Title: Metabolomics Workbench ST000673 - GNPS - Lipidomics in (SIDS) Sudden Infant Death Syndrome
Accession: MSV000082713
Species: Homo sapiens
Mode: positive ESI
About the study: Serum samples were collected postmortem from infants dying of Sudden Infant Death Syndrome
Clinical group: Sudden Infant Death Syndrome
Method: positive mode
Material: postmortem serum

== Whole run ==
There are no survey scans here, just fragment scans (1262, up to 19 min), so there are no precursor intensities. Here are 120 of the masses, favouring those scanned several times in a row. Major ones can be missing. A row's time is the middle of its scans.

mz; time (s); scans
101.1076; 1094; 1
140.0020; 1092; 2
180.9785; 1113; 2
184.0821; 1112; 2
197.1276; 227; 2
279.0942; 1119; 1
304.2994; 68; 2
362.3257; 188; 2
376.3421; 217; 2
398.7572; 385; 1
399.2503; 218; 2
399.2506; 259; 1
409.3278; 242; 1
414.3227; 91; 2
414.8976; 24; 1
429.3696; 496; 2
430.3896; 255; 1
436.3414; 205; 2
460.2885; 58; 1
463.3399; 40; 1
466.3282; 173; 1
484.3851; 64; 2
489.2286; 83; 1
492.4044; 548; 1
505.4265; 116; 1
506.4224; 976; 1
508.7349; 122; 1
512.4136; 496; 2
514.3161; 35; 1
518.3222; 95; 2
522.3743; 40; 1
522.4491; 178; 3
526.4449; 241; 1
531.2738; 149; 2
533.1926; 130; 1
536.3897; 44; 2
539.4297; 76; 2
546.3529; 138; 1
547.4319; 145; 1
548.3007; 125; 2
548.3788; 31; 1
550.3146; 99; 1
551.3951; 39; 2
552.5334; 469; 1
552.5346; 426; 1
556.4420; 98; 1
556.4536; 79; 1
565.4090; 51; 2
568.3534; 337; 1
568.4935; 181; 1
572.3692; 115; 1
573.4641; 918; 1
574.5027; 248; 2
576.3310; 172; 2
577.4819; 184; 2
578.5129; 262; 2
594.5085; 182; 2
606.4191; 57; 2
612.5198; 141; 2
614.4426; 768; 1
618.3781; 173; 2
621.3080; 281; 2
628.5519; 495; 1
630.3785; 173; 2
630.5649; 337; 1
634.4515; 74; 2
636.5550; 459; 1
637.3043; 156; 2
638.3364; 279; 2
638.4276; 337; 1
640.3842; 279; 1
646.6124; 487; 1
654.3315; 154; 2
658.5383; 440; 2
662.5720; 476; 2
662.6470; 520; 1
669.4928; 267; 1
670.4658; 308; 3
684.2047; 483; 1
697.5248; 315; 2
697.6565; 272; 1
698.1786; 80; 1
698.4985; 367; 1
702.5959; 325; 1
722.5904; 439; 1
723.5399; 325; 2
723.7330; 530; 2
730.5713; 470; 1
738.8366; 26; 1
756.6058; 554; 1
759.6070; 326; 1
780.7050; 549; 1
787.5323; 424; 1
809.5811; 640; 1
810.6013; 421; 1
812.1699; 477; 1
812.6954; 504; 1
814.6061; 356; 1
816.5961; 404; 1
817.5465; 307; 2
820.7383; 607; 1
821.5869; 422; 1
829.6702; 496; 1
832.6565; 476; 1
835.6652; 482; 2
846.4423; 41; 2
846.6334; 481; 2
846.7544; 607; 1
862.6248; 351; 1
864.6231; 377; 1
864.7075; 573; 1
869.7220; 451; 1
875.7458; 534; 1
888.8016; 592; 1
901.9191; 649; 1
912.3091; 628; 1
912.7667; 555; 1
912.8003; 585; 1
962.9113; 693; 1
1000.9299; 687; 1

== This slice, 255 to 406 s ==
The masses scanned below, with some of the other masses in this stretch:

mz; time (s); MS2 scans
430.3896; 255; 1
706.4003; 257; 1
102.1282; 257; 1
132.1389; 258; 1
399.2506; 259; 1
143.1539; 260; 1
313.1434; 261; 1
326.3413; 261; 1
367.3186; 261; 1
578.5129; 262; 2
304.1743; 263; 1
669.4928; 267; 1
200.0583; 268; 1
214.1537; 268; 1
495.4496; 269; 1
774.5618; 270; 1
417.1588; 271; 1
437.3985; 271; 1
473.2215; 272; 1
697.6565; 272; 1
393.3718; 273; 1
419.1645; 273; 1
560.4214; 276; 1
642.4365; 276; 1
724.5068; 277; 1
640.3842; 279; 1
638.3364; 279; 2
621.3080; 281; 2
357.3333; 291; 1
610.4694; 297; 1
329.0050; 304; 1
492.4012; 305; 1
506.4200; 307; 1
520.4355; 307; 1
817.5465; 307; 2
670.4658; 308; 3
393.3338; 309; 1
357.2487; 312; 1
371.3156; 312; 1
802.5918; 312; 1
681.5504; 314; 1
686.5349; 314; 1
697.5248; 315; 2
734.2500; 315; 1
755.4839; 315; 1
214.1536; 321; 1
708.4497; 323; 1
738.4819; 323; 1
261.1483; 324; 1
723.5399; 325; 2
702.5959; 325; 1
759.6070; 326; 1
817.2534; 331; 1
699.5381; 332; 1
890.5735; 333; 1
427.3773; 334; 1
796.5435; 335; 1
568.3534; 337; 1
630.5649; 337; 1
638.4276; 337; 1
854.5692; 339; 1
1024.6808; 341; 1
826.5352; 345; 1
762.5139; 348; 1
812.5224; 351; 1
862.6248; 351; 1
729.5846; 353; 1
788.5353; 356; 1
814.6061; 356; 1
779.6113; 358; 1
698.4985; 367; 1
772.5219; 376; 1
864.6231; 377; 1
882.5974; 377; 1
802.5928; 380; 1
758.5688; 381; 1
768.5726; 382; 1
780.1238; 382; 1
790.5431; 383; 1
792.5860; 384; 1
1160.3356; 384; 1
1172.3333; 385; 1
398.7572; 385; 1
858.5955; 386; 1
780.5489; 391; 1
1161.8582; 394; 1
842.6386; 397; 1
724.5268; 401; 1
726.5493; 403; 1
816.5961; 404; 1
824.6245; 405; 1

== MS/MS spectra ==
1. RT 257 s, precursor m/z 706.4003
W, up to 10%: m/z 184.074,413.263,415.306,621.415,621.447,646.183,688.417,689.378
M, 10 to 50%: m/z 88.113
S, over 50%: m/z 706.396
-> Precursor loses NH3 to 689.378. Small ions: 88.113 C5H14N+.

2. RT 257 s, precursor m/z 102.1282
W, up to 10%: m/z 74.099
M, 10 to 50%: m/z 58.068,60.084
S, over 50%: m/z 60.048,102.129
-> Ion formula probably C6H16N+.

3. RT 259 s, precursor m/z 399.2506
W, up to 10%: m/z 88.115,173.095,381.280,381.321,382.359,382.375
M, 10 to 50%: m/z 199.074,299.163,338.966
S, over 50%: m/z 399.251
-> Likely Tri(butoxyethyl)phosphate, CCCCOCCOP(=O)(OCCOCCCC)OCCOCCCC or a close isomer (C18H39O7P, [M+H]+). Class: Organic phosphoric acids and derivatives.
Peak formulas, by exact mass: 399.251 C18H40O7P+ (precursor); 299.163 C12H28O6P+; 199.074 C6H16O5P+
Possible structures for C18H39O7P [M+H]+ (probability): Tri(butoxyethyl)phosphate, CCCCOCCOP(=O)(OCCOCCCC)OCCOCCCC, p=0.44; something else, p=0.56

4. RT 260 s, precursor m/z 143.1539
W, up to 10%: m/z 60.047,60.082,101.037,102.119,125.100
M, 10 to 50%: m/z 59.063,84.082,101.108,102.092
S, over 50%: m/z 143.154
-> C8H19N2+; most likely C8H18N2 as [M+H]+. No structure assigned. Class: Organonitrogen compounds.
Peak formulas, by exact mass: 143.154 C8H19N2+ (precursor); 101.108 C5H13N2+; 84.082 C5H10N+; 60.082 C3H10N+
Possible structures for C8H18N2 [M+H]+ (probability): N,N'-di(propan-2-yl)ethene-1,2-diamine, CC(C)NC=CNC(C)C, p=0.06; N,N'-di(propan-2-yl)ethanimidamide, CC(=NC(C)C)NC(C)C, p=0.06; something else, p=0.88

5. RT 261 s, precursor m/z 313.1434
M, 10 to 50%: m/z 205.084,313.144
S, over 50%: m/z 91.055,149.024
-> Likely Benzyl butyl phthalate, CCCCOC(=O)c1ccccc1C(=O)OCc1ccccc1 or a close isomer (C19H20O4, [M+H]+). Class: Benzene and substituted derivatives.
Peak formulas, by exact mass: 313.144 C19H21O4+ (precursor); 149.024 C8H5O3+; 91.055 C7H7+
Possible structures for C19H20O4 [M+H]+ (probability): Benzyl butyl phthalate, CCCCOC(=O)c1ccccc1C(=O)OCc1ccccc1, p=0.45; something else, p=0.55

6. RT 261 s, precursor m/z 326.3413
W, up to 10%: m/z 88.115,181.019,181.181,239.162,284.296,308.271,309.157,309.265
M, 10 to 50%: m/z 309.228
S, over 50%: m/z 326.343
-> Precursor loses C3H6 to 284.296.

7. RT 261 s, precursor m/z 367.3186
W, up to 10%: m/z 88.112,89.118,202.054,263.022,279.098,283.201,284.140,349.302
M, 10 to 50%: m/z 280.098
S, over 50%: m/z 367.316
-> Small ions: 88.112 C5H14N+.

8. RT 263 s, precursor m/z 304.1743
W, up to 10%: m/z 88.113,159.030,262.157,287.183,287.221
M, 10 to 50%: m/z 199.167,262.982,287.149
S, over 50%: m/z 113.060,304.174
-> [M+NH4]+ of C14H22O6; a weak lead is C=C(C)C(=O)OCCOCCOCCOC(=O)C(=C)C or something close to it.
Peak formulas, by exact mass: 304.174 C14H26NO6+ (precursor); 287.149 C14H23O6+; 159.030 C6H7O5+; 113.060 C6H9O2+
Possible structures for C14H22O6 [M+NH4]+ (probability): C=C(C)C(=O)OCCOCCOCCOC(=O)C(=C)C, p=0.41; something else, p=0.59

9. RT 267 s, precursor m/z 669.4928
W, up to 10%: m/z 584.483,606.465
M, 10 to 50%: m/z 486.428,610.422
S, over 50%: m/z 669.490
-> Tentatively the lipid SM 30:1;O2 (C35H71N2O6P, [M+Na]+).
Peak formulas, by exact mass: 669.490 C35H71N2NaO6P+ (precursor); 610.422 C32H62NNaO6P+; 606.465 C34H66NNaO4P+

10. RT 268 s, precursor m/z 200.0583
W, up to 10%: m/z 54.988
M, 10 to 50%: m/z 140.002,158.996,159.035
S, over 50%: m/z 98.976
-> Reads as calcium adduct ion (CaC7H14NO3+).

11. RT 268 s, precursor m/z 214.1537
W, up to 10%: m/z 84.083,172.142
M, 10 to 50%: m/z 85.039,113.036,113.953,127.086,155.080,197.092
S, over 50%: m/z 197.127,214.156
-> Precursor loses NH3 to 197.127, C3H9N to 155.080. Small ions: 85.039 C3H5N2O+. Candidate ion formulas, none certain: C8H21N3NaO2+, score 0.14.

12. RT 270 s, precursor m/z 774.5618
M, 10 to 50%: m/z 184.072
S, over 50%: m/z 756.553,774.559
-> Tentatively the lipid PS O-36:2 (C42H80NO9P, [M+H]+).
Peak formulas, by exact mass: 774.559 C42H81NO9P+ (precursor); 756.553 C42H79NO8P+; 184.072 C5H15NO4P+

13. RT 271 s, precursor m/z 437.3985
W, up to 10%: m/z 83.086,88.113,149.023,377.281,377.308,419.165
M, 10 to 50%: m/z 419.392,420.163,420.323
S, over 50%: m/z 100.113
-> Composition C28H53O3+; not identified further. Another ion of the same compound would help confirm this.

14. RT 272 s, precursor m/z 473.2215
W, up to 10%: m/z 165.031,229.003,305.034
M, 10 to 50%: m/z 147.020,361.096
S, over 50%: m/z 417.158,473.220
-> Precursor loses C4H8 to 417.158. Candidate ion formulas, none certain: C23H39O6P2+, score 0.24.

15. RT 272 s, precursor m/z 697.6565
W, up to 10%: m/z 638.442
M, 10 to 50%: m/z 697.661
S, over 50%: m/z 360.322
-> Ion formula probably C44H86N2NaO2+. A better scan would help confirm this.
Peak formulas, by exact mass: 697.661 C44H86N2NaO2+ (precursor); 360.322 C22H43NNaO+

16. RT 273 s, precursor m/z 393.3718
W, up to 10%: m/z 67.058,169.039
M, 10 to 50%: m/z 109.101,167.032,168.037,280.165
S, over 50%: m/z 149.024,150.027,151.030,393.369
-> Ion formula probably C26H49O2+. Another ion of the same compound would help confirm this.

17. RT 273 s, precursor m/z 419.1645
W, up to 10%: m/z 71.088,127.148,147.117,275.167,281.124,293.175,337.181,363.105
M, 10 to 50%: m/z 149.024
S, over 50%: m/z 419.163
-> Precursor loses C4H8 to 363.105. Small ions: 147.117 C11H15+, 127.148 C9H19+.

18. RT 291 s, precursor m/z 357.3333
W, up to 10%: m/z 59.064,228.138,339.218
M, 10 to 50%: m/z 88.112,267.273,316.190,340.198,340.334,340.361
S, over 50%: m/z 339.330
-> Ion formula probably C22H45O3+. A better scan would help confirm this. Some main peaks are unassigned, so the spectrum may be mixed.

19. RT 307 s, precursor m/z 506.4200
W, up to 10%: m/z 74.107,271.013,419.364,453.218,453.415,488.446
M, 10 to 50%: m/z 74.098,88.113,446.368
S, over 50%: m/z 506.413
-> Small ions: 88.113 C5H14N+, 74.098 C4H12N+.

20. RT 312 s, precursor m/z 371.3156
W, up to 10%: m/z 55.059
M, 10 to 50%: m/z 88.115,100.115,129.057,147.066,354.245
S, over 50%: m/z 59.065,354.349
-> Composition C22H43O4+; not identified further. A better scan would help confirm this.

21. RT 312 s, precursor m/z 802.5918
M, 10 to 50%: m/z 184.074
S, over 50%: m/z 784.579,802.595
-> Ion formula probably C44H85NO9P+.

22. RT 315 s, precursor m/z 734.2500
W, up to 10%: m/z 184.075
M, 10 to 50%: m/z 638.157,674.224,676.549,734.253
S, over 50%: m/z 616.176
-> Candidate ion formulas, none certain: C31H44NO19+, score 0.14.

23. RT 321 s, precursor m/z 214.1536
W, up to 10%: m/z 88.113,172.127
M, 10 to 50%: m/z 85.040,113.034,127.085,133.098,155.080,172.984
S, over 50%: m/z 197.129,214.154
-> Ion formula probably C10H20N3O2+.
Peak formulas, by exact mass: 214.154 C10H20N3O2+ (precursor); 197.129 C10H17N2O2+; 155.080 C7H11N2O2+; 133.098 C5H13N2O2+; 113.034 C4H5N2O2+; 85.040 C3H5N2O+

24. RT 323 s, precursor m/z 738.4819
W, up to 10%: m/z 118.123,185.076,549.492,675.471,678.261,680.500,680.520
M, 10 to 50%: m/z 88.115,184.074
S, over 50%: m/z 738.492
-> Small ions: 118.123 C6H16NO+.

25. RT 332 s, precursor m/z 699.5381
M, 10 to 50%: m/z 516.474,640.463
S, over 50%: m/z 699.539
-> C37H77N2NaO6P+; most likely C37H77N2O6P as [M+Na]+. No structure assigned.
Peak formulas, by exact mass: 699.539 C37H77N2NaO6P+ (precursor); 640.463 C34H68NNaO6P+

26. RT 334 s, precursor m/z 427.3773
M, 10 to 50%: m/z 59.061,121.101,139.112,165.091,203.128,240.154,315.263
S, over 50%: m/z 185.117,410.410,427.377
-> C26H51O4+; most likely C26H50O4 as [M+H]+. No structure assigned.

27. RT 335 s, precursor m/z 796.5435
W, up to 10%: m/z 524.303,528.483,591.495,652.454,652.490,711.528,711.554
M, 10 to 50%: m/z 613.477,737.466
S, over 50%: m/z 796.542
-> Likely the lipid PC 34:2;O (C42H80NO9P, [M+Na]+).
Peak formulas, by exact mass: 796.542 C42H80NNaO9P+ (precursor); 524.303 C24H47NO9P+

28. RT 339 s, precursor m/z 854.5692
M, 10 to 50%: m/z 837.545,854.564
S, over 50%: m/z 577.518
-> Tentatively the lipid PI 34:1 (C43H81O13P, [M+NH4]+).
Peak formulas, by exact mass: 837.545 C43H82O13P+; 577.518 C37H69O4+

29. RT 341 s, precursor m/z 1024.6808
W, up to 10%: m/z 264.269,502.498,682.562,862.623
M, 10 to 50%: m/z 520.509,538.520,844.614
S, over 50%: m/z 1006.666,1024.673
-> C52H98NO18+; most likely C52H97NO18 as [M+H]+. No structure assigned.
Peak formulas, by exact mass: 1024.673 C52H98NO18+ (precursor); 1006.666 C52H96NO17+; 862.623 C46H88NO13+; 844.614 C46H86NO12+; 682.562 C40H76NO7+; 502.498 C34H64NO+; 264.269 C18H34N+
Possible structures for C52H97NO18 [M+H]+ (probability): CCCCCCCCCCCCCC=CC(O)C(COC1OC(CO)C(OC2OC(CO)C(OC3OC(CO)C(O)C(O)C3O)C(O)C2O)C(O)C1O)NC(=O)CCCCCCCCCCCCCCC, p=0.27; iGb3Cer d18:1/16:0, CCCCCCCCCCCCCC=CC(O)C(COC1OC(CO)C(OC2OC(CO)C(O)C(OC3OC(CO)C(O)C(O)C3O)C2O)C(O)C1O)NC(=O)CCCCCCCCCCCCCCC, p=0.07; CCCCCCCCCCCCCC=CC(O)C(COC1OC(COC2OC(COC3OC(CO)C(O)C(O)C3O)C(O)C(O)C2O)C(O)C(O)C1O)NC(=O)CCCCCCCCCCCCCCC, p=0.04; something else, p=0.62

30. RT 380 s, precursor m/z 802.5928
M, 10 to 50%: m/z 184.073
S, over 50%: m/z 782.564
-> Ion formula probably C44H85NO9P+.

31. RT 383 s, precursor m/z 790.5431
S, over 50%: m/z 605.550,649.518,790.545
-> Ion formula probably C45H77NO8P+.

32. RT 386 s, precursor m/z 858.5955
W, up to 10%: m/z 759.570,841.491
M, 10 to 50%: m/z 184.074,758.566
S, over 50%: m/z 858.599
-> C50H85NO8P+; most likely C50H84NO8P as [M+H]+. No structure assigned. Class: Glycerophospholipids.
Peak formulas, by exact mass: 858.599 C50H85NO8P+ (precursor); 184.074 C5H15NO4P+

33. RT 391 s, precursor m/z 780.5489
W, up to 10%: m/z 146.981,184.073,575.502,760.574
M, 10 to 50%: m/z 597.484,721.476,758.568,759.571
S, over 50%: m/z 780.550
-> Tentatively the lipid PC 34:2 (C42H80NO8P, [M+Na]+).
Peak formulas, by exact mass: 780.550 C42H80NNaO8P+ (precursor); 721.476 C39H71NaO8P+; 146.981 C2H5NaO4P+

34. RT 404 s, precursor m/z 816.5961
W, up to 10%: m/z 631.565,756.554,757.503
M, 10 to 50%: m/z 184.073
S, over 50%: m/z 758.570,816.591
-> Ion formula probably C48H83NO7P+. A better scan would help confirm this.

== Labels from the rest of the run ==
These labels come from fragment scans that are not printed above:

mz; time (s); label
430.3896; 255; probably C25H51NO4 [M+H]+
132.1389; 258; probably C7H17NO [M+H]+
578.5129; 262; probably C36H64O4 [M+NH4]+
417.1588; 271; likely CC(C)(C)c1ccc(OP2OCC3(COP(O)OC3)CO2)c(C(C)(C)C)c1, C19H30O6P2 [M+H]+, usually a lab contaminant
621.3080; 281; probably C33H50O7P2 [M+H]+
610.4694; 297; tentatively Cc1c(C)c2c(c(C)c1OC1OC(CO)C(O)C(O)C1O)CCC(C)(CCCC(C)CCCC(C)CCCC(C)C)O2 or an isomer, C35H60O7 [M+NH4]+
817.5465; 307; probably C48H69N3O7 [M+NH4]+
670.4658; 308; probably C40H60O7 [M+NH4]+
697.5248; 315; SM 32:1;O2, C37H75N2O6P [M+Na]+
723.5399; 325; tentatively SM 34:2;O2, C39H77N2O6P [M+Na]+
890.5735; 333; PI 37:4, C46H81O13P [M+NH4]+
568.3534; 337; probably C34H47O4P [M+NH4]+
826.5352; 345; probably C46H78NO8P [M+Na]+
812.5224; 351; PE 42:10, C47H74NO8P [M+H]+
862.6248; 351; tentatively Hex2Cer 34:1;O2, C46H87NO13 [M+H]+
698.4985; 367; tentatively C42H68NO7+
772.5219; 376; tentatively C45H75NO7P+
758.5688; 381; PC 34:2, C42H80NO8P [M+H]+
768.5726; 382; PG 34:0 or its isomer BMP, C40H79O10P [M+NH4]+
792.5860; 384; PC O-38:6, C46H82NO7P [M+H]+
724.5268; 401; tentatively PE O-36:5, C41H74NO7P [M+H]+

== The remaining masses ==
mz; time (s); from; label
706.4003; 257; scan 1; unknown
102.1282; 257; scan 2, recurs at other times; tentatively C6H16N+ (perhaps background, or a peak's tail)
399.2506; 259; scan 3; likely Tri(butoxyethyl)phosphate or an isomer, C18H39O7P [M+H]+, usually a lab contaminant
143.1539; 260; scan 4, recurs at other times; probably C8H18N2 [M+H]+ (perhaps background, or a peak's tail)
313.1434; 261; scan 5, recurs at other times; likely Benzyl butyl phthalate or an isomer, C19H20O4 [M+H]+, usually a lab contaminant (perhaps background, or a peak's tail)
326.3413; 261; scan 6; unknown
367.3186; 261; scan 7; unknown
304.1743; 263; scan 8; tentatively C=C(C)C(=O)OCCOCCOCCOC(=O)C(=C)C or an isomer, C14H22O6 [M+NH4]+, usually a lab contaminant
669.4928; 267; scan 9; tentatively SM 30:1;O2, C35H71N2O6P [M+Na]+
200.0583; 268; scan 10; probably a calcium adduct ion
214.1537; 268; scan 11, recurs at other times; unknown (perhaps background, or a peak's tail)
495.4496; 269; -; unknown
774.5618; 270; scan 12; tentatively PS O-36:2, C42H80NO9P [M+H]+
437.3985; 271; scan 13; probably C28H53O3+
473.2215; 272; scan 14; unknown
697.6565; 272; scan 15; tentatively C44H86N2NaO2+
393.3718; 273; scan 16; tentatively C26H49O2+
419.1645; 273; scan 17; unknown
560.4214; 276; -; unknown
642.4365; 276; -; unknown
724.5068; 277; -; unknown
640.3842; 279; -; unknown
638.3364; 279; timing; probably [M+NH4]+ of the molecule that gives 621.3080 (C33H50O7P2)
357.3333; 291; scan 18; tentatively C22H45O3+ (the spectrum may be mixed)
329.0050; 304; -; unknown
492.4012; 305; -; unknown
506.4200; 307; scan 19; unknown
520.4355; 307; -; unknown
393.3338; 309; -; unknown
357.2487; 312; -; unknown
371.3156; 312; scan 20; probably C22H43O4+
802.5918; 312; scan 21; tentatively C44H85NO9P+
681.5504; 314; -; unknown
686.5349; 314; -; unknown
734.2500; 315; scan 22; unknown
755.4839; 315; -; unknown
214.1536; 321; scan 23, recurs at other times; tentatively C10H20N3O2+ (perhaps background, or a peak's tail)
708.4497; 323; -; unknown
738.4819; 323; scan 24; unknown
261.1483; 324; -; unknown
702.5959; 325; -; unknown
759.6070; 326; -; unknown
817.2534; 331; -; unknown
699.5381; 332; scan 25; probably C37H77N2O6P [M+Na]+
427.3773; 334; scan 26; probably C26H50O4 [M+H]+
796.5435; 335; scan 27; likely PC 34:2;O, C42H80NO9P [M+Na]+
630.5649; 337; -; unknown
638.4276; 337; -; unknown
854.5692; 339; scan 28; tentatively PI 34:1, C43H81O13P [M+NH4]+
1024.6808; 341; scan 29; probably C52H97NO18 [M+H]+
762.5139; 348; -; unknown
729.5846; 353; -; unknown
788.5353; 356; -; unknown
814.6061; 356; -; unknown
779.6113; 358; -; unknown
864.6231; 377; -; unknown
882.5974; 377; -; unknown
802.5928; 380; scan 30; tentatively C44H85NO9P+
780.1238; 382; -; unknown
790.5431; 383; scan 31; tentatively C45H77NO8P+
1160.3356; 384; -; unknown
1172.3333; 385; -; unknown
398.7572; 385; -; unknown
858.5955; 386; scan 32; probably C50H84NO8P [M+H]+
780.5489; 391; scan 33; tentatively PC 34:2, C42H80NO8P [M+Na]+
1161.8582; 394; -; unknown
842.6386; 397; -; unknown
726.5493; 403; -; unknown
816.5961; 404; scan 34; tentatively C48H83NO7P+
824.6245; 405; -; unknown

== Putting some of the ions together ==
- At 281 s, 2 masses probably come from one molecule, C33H50O7P2: 621.3080 [M+H]+ and 638.3364 [M+NH4]+.